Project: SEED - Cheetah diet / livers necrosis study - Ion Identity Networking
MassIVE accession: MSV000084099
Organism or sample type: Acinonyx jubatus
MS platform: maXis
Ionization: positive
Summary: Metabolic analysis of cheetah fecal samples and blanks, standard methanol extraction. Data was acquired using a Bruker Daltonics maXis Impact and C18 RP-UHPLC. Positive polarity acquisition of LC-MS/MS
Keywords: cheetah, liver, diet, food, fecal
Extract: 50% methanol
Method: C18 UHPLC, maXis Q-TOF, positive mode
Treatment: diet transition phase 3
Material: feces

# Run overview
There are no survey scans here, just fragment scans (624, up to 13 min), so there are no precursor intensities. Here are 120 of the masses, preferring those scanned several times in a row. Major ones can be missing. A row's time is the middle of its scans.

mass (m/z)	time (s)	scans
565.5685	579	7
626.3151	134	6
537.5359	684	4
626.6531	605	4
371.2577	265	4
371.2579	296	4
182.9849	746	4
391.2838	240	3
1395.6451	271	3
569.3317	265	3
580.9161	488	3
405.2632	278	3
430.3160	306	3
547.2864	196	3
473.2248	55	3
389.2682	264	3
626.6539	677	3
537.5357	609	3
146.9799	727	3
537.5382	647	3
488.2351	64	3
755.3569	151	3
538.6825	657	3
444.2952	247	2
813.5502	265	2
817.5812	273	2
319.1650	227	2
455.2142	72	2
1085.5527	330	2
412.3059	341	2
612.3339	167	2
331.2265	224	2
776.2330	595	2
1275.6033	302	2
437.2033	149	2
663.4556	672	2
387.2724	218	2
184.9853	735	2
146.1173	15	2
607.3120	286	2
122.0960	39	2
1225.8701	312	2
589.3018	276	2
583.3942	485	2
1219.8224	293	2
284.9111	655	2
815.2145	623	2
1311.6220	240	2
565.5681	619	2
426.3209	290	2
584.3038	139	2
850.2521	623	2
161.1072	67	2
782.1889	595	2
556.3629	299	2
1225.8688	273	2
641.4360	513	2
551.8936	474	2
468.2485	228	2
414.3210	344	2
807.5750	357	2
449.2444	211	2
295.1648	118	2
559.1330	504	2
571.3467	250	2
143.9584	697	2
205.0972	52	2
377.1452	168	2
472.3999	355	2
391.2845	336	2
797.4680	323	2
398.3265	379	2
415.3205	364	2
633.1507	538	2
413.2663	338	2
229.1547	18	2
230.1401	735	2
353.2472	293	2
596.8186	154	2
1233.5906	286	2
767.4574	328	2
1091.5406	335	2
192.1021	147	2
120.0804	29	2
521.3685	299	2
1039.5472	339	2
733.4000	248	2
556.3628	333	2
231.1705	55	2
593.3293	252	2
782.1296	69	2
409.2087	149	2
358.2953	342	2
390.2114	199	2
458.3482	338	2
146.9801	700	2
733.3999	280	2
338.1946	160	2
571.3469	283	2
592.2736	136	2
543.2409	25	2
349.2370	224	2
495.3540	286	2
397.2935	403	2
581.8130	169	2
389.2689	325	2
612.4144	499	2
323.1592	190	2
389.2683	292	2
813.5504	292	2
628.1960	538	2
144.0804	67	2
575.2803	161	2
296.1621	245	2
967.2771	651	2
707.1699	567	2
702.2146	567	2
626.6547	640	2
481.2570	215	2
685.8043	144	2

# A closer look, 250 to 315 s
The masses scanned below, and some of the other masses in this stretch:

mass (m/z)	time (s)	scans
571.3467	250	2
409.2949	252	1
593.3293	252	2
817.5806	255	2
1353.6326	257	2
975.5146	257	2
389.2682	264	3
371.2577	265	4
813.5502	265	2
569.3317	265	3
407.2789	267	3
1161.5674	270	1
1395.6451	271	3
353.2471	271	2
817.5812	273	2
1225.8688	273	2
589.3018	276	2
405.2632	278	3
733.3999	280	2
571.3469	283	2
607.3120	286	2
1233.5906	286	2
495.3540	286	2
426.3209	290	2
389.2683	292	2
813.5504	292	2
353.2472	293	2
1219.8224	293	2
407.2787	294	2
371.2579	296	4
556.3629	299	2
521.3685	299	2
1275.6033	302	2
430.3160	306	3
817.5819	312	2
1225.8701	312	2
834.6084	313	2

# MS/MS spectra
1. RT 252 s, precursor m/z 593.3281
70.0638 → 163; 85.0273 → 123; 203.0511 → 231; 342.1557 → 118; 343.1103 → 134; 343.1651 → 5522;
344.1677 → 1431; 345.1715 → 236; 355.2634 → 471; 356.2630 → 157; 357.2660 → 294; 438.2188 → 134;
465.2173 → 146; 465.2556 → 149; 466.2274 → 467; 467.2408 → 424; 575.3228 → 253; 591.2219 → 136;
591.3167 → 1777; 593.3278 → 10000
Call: Composition C30H50NaO10+; not identified further. Another ion of the same compound would help confirm this.

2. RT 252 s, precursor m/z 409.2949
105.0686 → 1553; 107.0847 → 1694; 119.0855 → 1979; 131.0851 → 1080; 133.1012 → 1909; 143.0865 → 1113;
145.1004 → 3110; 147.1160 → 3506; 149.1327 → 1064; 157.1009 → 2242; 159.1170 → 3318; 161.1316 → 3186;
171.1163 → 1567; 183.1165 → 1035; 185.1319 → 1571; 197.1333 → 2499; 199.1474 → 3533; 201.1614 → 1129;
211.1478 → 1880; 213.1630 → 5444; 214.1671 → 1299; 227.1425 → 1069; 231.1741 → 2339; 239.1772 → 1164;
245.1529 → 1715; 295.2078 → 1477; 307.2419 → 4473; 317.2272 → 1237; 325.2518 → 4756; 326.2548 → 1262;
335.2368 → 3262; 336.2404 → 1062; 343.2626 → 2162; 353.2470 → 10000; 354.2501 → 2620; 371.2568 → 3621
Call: Best ion formula, uncertain: C24H41O5+. Likely class: Steroids and steroid derivatives.
Peak formulas, by exact mass:
- 343.2626 = C23H35O2+
- 325.2518 = C23H33O+
- 307.2419 = C23H31+
- 231.1741 = C16H23O+
- 213.1630 = C16H21+
- 211.1478 = C16H19+
- 199.1474 = C15H19+
- 185.1319 = C14H17+
- 183.1165 = C14H15+
- 171.1163 = C13H15+
- 161.1316 = C12H17+
- 159.1170 = C12H15+
- 157.1009 = C12H13+
- 149.1327 = C11H17+
- 147.1160 = C11H15+
- 145.1004 = C11H13+
- 133.1012 = C10H13+
- 131.0851 = C10H11+
- 119.0855 = C9H11+
- 107.0847 = C8H11+
- 105.0686 = C8H9+

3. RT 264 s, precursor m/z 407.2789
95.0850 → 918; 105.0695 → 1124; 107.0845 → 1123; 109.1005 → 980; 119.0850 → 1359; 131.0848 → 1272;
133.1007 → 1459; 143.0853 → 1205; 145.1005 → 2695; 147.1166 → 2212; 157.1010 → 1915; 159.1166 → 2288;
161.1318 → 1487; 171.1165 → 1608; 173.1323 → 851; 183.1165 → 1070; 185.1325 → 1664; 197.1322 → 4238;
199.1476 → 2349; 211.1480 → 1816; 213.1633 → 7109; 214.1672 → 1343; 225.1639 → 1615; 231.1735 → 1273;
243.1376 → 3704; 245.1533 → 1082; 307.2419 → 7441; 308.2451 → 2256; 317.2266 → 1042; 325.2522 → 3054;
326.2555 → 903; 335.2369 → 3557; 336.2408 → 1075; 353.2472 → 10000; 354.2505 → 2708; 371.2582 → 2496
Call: Putatively 3-alpha-7-beta-12-keto (C24H38O5, [M+H]+): CC(CCC(=O)O)C1CCC2C3C(O)CC4CC(O)CCC4(C)C3CC(=O)C12C. (Lipids and lipid-like molecules / Steroids and steroid derivatives).
Peak formulas, by exact mass:
- 371.2582 = C24H35O3+ (loss of 2 H2O)
- 353.2472 = C24H33O2+ (loss of 3 H2O)
- 335.2369 = C24H31O+
- 325.2522 = C23H33O+
- 317.2266 = C24H29+
- 307.2419 = C23H31+
- 245.1533 = C16H21O2+
- 231.1735 = C16H23O+
- 213.1633 = C16H21+
- 211.1480 = C16H19+
- 199.1476 = C15H19+
- 197.1322 = C15H17+
- 185.1325 = C14H17+
- 183.1165 = C14H15+
- 173.1323 = C13H17+
- 171.1165 = C13H15+
- 161.1318 = C12H17+
- 159.1166 = C12H15+
- 157.1010 = C12H13+
- 147.1166 = C11H15+
- 145.1005 = C11H13+
- 143.0853 = C11H11+
- 133.1007 = C10H13+
- 131.0848 = C10H11+
- 119.0850 = C9H11+
- 109.1005 = C8H13+
- 107.0845 = C8H11+
- 105.0695 = C8H9+

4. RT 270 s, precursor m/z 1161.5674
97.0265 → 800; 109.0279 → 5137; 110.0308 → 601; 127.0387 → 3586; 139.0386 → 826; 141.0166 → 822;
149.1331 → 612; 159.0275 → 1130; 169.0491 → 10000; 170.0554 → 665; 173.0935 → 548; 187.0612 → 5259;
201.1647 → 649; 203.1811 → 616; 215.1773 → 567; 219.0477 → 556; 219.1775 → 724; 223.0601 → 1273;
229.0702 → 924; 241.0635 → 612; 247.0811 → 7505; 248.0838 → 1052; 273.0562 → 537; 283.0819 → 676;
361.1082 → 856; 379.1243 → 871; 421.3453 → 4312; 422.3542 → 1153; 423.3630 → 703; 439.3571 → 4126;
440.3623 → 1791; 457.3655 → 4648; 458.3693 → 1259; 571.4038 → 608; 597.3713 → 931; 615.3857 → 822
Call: C56H89O25+; most likely C56H88O25 as [M+H]+. No structure assigned.
Peak formulas, by exact mass:
- 457.3655 = C30H49O3+
- 439.3571 = C30H47O2+
- 422.3542 = C30H46O+•
- 421.3453 = C30H45O+
- 247.0811 = C10H15O7+
- 229.0702 = C10H13O6+
- 223.0601 = C11H11O5+
- 169.0491 = C8H9O4+
- 159.0275 = C6H7O5+
- 139.0386 = C7H7O3+
- 127.0387 = C6H7O3+
- 109.0279 = C6H5O2+

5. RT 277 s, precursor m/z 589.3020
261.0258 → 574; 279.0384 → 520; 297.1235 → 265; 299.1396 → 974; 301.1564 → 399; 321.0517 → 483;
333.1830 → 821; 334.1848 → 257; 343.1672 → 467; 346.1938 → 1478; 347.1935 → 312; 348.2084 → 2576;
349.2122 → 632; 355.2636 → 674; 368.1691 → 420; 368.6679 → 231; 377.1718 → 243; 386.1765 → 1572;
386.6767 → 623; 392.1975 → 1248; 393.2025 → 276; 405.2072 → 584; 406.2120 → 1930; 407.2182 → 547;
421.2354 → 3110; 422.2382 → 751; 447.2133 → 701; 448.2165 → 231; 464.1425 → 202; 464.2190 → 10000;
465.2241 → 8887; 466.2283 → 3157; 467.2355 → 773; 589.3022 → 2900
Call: C33H41N4O6+; most likely C33H40N4O6 as [M+H]+. No structure assigned. Likely class: Tetrapyrroles and derivatives.
Chance of each structure for C33H40N4O6 [M+H]+:
- CC=C1C(=CC2=NC(=Cc3[nH]c(CC4NC(=O)C(CC)=C4C)c(C)c3CCC(=O)O)C(CCC(=O)O)=C2C)NC(=O)C1C (in silico) 0.13
- none of these 0.87
Peak formulas, by exact mass:
- 589.3022 = precursor
- 464.2190 = C31H30NO3+
- 421.2354 = C27H33O4+
- 406.2120 = C24H28N3O3+
- 348.2084 = C24H28O2+•

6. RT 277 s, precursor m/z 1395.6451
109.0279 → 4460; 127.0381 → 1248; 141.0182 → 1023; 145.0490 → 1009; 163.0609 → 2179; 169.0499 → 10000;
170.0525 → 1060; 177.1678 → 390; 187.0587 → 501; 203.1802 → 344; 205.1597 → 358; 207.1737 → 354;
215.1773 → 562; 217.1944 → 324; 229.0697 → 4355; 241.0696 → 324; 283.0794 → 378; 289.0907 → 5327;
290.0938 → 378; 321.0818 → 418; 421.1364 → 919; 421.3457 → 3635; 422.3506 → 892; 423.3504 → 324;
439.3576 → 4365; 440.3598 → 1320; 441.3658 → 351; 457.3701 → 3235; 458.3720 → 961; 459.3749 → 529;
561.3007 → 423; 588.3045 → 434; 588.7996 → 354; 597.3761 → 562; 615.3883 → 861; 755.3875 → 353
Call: Small ions: 141.0182 C6H5O4+, 109.0279 C6H5O2+. No confident formula. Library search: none.

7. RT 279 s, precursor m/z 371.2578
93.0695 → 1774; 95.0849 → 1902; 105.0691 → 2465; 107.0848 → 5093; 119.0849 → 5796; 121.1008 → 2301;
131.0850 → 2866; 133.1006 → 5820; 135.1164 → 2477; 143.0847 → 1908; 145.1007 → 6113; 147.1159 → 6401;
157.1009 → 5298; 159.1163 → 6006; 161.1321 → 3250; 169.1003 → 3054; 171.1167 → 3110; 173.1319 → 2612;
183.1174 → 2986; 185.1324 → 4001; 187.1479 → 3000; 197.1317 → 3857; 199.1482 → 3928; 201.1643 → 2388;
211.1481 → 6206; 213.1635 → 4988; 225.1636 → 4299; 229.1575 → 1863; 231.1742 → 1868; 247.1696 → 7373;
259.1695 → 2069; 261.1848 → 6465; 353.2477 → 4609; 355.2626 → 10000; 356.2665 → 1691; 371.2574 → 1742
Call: This mass peaks at the same time as that of scan 3, and the two masses fit one molecule, C24H38O5, as [M+H]+ there and [M+H-2H2O]+ here. The ion is then C24H35O3+.
Peak formulas, by exact mass:
- 371.2574 = precursor
- 353.2477 = C24H33O2+ (loss of H2O)
- 261.1848 = C17H25O2+
- 259.1695 = C17H23O2+
- 247.1696 = C16H23O2+
- 231.1742 = C16H23O+
- 229.1575 = C16H21O+
- 225.1636 = C17H21+
- 213.1635 = C16H21+
- 211.1481 = C16H19+
- 199.1482 = C15H19+
- 197.1317 = C15H17+
- 187.1479 = C14H19+
- 185.1324 = C14H17+
- 173.1319 = C13H17+
- 171.1167 = C13H15+
- 169.1003 = C13H13+
- 161.1321 = C12H17+
- 159.1163 = C12H15+
- 157.1009 = C12H13+
- 147.1159 = C11H15+
- 145.1007 = C11H13+
- 143.0847 = C11H11+
- 135.1164 = C10H15+
- 133.1006 = C10H13+
- 131.0850 = C10H11+
- 121.1008 = C9H13+
- 119.0849 = C9H11+
- 107.0848 = C8H11+
- 105.0691 = C8H9+
- 95.0849 = C7H11+
- 93.0695 = C7H9+

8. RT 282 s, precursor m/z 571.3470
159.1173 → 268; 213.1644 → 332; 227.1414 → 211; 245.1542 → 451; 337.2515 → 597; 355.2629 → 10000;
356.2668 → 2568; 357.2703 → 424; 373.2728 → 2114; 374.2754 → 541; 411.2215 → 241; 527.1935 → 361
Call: Composition C30H51O10+; not identified further. Much of the strong signal is not assigned to this ion.

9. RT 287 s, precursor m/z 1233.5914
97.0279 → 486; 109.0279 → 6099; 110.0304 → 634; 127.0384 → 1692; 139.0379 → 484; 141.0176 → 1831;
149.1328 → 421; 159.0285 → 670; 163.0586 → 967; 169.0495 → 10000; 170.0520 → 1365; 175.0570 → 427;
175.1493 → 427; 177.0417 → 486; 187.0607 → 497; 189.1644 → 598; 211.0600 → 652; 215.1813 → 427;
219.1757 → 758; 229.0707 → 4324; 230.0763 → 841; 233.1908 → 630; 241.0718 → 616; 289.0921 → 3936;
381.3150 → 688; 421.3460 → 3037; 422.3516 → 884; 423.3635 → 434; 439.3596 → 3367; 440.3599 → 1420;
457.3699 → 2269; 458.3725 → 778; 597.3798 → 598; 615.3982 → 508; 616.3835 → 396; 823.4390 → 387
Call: C59H93O27+; most likely C59H92O27 as [M+H]+. No structure assigned. Likely class: Organooxygen compounds.
Chance of each structure for C59H92O27 [M+H]+:
- CC(=O)OCC1OC(OC2C(O)COC(OC3C(O)C(C)(C)CC4C5=CCC6C7(C)CCC(OC8OC(C(=O)O)C(O)C(O)C8OC8OC(CO)C(O)C(O)C8O)C(C)(CO)C7CCC6(C)C5(C)CCC43C)C2O)C(O)C(OC(C)=O)C1OC(C)=O (in silico) 0.12
- CC(=O)OCC1OC(OC2C(O)COC(OC3C(O)C(C)(C)CC4C5=CCC6C7(C)CCC(OC8OC(C(=O)O)C(O)C(O)C8OC8OC(CO)C(O)C(O)C8O)C(C)(CO)C7CCC6(C)C5(C)CCC43C)C2O)C(OC(C)=O)C(OC(C)=O)C1O (in silico) 0.05
- none of these 0.83
Peak formulas, by exact mass:
- 421.3460 = C30H45O+
- 381.3150 = C27H41O+
- 289.0921 = C12H17O8+
- 229.0707 = C10H13O6+
- 211.0600 = C10H11O5+
- 169.0495 = C8H9O4+
- 159.0285 = C6H7O5+
- 149.1328 = C11H17+
- 141.0176 = C6H5O4+
- 139.0379 = C7H7O3+
- 127.0384 = C6H7O3+
- 109.0279 = C6H5O2+
- 97.0279 = C5H5O2+

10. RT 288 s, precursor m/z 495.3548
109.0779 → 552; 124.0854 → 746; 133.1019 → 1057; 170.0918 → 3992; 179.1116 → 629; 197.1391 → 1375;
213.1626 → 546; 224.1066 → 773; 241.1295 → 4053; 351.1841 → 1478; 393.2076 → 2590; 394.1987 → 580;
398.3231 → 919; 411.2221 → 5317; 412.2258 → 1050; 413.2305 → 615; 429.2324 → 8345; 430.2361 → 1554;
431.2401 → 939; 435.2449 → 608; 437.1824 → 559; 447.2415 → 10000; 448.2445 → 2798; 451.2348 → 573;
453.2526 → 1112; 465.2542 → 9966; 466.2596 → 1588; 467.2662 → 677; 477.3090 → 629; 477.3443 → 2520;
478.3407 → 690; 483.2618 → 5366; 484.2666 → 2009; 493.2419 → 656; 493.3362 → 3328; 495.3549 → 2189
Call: Composition C26H47N4O5+; not identified further. This scan alone may not settle the call. Much of the strong signal is not assigned to this ion.

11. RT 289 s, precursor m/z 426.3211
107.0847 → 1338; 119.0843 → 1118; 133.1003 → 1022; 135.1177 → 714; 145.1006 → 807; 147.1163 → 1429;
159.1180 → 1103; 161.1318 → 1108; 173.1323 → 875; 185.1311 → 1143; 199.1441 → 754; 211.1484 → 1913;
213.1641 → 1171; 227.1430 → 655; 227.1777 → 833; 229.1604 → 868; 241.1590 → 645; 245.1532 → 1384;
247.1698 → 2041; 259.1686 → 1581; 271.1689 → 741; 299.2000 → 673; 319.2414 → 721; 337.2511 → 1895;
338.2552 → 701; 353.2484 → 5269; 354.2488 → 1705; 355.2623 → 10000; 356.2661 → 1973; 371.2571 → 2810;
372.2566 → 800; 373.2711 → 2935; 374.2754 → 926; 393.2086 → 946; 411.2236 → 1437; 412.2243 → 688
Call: [M+NH4]+ of C24H40O5; probably cholic acid, CC(CCC(=O)O)C1CCC2C3C(O)CC4CC(O)CCC4(C)C3CC(O)C12C or a near isomer.

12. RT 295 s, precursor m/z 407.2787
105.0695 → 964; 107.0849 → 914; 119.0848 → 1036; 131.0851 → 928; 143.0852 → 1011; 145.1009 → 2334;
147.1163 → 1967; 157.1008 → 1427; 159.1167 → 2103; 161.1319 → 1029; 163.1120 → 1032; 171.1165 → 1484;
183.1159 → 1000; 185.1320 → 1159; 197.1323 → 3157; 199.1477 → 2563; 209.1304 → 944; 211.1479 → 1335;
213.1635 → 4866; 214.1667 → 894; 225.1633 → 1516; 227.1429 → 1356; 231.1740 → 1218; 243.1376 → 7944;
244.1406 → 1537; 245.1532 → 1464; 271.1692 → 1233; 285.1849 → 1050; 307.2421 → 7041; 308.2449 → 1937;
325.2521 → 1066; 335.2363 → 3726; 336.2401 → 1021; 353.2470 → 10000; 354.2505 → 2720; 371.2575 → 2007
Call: [M+H]+, C24H38O5, OC1CCC2(C)C(C1)CC(O)C1C2CC(=O)C2(C)C(C(C)CCC(=O)O)CCC12, 3-alpha-7-beta-12-keto [level 2]. Belongs to Steroids and steroid derivatives.
Peak formulas, by exact mass:
- 371.2575 = C24H35O3+ (loss of 2 H2O)
- 353.2470 = C24H33O2+ (loss of 3 H2O)
- 335.2363 = C24H31O+
- 325.2521 = C23H33O+
- 307.2421 = C23H31+
- 245.1532 = C16H21O2+
- 231.1740 = C16H23O+
- 213.1635 = C16H21+
- 211.1479 = C16H19+
- 199.1477 = C15H19+
- 197.1323 = C15H17+
- 185.1320 = C14H17+
- 183.1159 = C14H15+
- 171.1165 = C13H15+
- 163.1120 = C11H15O+
- 161.1319 = C12H17+
- 159.1167 = C12H15+
- 157.1008 = C12H13+
- 147.1163 = C11H15+
- 145.1009 = C11H13+
- 143.0852 = C11H11+
- 131.0851 = C10H11+
- 119.0848 = C9H11+
- 107.0849 = C8H11+
- 105.0695 = C8H9+

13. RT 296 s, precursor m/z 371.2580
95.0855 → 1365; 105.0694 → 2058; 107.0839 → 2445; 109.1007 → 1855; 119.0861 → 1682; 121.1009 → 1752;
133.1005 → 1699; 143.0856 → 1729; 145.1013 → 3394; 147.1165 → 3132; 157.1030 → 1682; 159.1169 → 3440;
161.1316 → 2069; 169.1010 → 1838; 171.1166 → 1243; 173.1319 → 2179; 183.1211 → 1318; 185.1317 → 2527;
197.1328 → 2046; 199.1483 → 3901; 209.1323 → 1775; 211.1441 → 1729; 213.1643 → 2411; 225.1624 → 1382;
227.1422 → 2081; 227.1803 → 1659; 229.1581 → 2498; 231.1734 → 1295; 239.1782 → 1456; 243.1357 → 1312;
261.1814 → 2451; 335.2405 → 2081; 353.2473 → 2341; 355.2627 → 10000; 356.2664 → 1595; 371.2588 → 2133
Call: Comes out with scan 12, and the two masses fit one molecule, C24H38O5, as [M+H]+ there and [M+H-2H2O]+ here. So this ion is probably C24H35O3+.
Peak formulas, by exact mass:
- 371.2588 = precursor
- 353.2473 = C24H33O2+ (loss of H2O)
- 239.1782 = C18H23+
- 231.1734 = C16H23O+
- 229.1581 = C16H21O+
- 227.1422 = C16H19O+
- 225.1624 = C17H21+
- 209.1323 = C16H17+
- 199.1483 = C15H19+
- 197.1328 = C15H17+
- 185.1317 = C14H17+
- 173.1319 = C13H17+
- 171.1166 = C13H15+
- 169.1010 = C13H13+
- 161.1316 = C12H17+
- 159.1169 = C12H15+
- 147.1165 = C11H15+
- 145.1013 = C11H13+
- 143.0856 = C11H11+
- 133.1005 = C10H13+
- 121.1009 = C9H13+
- 119.0861 = C9H11+
- 109.1007 = C8H13+
- 105.0694 = C8H9+
- 95.0855 = C7H11+

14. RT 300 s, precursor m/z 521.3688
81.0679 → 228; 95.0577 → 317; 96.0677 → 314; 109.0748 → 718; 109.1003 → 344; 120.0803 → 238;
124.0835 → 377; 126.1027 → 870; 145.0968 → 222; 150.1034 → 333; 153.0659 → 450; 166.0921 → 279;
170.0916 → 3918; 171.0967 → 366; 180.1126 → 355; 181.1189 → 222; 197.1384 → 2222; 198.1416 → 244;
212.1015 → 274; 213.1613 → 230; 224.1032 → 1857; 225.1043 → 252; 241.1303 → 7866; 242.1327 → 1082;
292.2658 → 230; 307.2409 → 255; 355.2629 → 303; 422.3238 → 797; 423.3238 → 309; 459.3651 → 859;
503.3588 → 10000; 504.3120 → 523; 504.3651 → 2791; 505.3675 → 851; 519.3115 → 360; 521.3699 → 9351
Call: C28H49N4O5+; most likely C28H48N4O5 as [M+H]+. No structure assigned.
Chance of each structure for C28H48N4O5 [M+H]+:
- CCCCCCC(O)CC=CCCCCCCCC(=O)NCCC(=O)NC(Cc1cncn1C)C(=O)O (in silico) 0.14
- none of these 0.86
Peak formulas, by exact mass:
- 521.3699 = precursor
- 503.3588 = C28H47N4O4+ (loss of H2O)
- 241.1303 = C12H19NO4+•
- 224.1032 = C10H14N3O3+
- 197.1384 = C9H17N4O+
- 170.0916 = C7H12N3O2+
- 153.0659 = C7H9N2O2+
- 126.1027 = C6H12N3+
- 109.0748 = C6H9N2+

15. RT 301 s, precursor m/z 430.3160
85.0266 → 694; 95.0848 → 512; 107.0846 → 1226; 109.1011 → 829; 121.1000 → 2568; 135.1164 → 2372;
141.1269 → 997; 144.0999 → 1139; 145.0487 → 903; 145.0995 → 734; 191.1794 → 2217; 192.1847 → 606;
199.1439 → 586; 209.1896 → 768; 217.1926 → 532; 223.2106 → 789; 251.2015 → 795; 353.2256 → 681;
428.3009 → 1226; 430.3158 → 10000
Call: Composition C23H44NO6+; not identified further.
Peak formulas, by exact mass:
- 430.3158 = precursor
- 209.1896 = C14H25O+
- 191.1794 = C14H23+
- 145.0487 = C6H9O4+
- 141.1269 = C9H17O+
- 135.1164 = C10H15+
- 121.1000 = C9H13+
- 109.1011 = C8H13+
- 107.0846 = C8H11+
- 95.0848 = C7H11+

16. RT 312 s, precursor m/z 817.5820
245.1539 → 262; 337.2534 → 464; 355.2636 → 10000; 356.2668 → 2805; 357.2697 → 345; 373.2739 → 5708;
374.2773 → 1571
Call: Composition C48H81O10+; not identified further. Likely class: Steroids and steroid derivatives.
Peak formulas, by exact mass:
- 373.2739 = C24H37O3+
- 355.2636 = C24H35O2+

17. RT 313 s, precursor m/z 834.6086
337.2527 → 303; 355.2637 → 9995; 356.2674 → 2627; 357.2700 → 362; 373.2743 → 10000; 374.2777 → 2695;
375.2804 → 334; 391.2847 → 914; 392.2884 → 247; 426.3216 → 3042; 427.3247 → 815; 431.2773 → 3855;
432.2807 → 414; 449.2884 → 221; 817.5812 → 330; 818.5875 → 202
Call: Composition C48H84NO10+; not identified further. Likely class: Steroids and steroid derivatives.
Peak formulas, by exact mass:
- 431.2773 = C26H39O5+
- 426.3216 = C24H44NO5+
- 391.2847 = C24H39O4+
- 373.2743 = C27H35N+•

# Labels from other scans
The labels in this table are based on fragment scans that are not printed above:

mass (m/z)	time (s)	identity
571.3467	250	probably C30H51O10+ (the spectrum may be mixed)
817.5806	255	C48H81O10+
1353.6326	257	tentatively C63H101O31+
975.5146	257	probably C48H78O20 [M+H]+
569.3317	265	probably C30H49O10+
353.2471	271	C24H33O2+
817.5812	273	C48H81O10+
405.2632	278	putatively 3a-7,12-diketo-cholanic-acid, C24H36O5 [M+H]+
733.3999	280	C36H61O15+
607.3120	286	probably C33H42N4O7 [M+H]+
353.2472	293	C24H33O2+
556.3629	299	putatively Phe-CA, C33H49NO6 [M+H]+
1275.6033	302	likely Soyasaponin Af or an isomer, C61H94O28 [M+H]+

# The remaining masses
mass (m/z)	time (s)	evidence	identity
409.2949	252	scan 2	tentatively C24H41O5+
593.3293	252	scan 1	probably C30H50NaO10+
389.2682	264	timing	probably [M+H-H2O]+ of the molecule that gives 407.2789 (putatively 3-alpha-7-beta-12-keto)
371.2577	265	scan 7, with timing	probably [M+H-2H2O]+ of the molecule that gives 407.2789 (putatively 3-alpha-7-beta-12-keto)
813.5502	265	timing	probably [2M+H]+ of the molecule that gives 407.2789 (putatively 3-alpha-7-beta-12-keto)
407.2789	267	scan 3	putatively 3-alpha-7-beta-12-keto, C24H38O5 [M+H]+
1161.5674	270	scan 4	probably C56H88O25 [M+H]+
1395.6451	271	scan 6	unassigned
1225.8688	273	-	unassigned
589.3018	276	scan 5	probably C33H40N4O6 [M+H]+
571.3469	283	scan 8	probably C30H51O10+ (the spectrum may be mixed)
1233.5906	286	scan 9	probably C59H92O27 [M+H]+
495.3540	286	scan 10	probably C26H47N4O5+ (the spectrum may be mixed)
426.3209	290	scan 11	likely cholic acid or an isomer, C24H40O5 [M+NH4]+
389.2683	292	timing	probably [M+H-H2O]+ of the molecule that gives 407.2787 (putatively 3-alpha-7-beta-12-keto)
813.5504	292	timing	probably [2M+H]+ of the molecule that gives 407.2787 (putatively 3-alpha-7-beta-12-keto)
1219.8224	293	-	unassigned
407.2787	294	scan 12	putatively 3-alpha-7-beta-12-keto, C24H38O5 [M+H]+
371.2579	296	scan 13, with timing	probably [M+H-2H2O]+ of the molecule that gives 407.2787 (putatively 3-alpha-7-beta-12-keto)
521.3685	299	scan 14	probably C28H48N4O5 [M+H]+
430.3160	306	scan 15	C23H44NO6+
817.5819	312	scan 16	C48H81O10+
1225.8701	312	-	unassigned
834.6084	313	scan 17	C48H84NO10+

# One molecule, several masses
- At 267 s, 4 masses probably come from one molecule, putatively 3-alpha-7-beta-12-keto (C24H38O5): 407.2789 [M+H]+, 389.2682 [M+H-H2O]+, 371.2577 [M+H-2H2O]+ and 813.5502 [2M+H]+.
- At 294 s, 4 masses probably come from one molecule, putatively 3-alpha-7-beta-12-keto (C24H38O5): 407.2787 [M+H]+, 389.2683 [M+H-H2O]+, 371.2579 [M+H-2H2O]+ and 813.5504 [2M+H]+.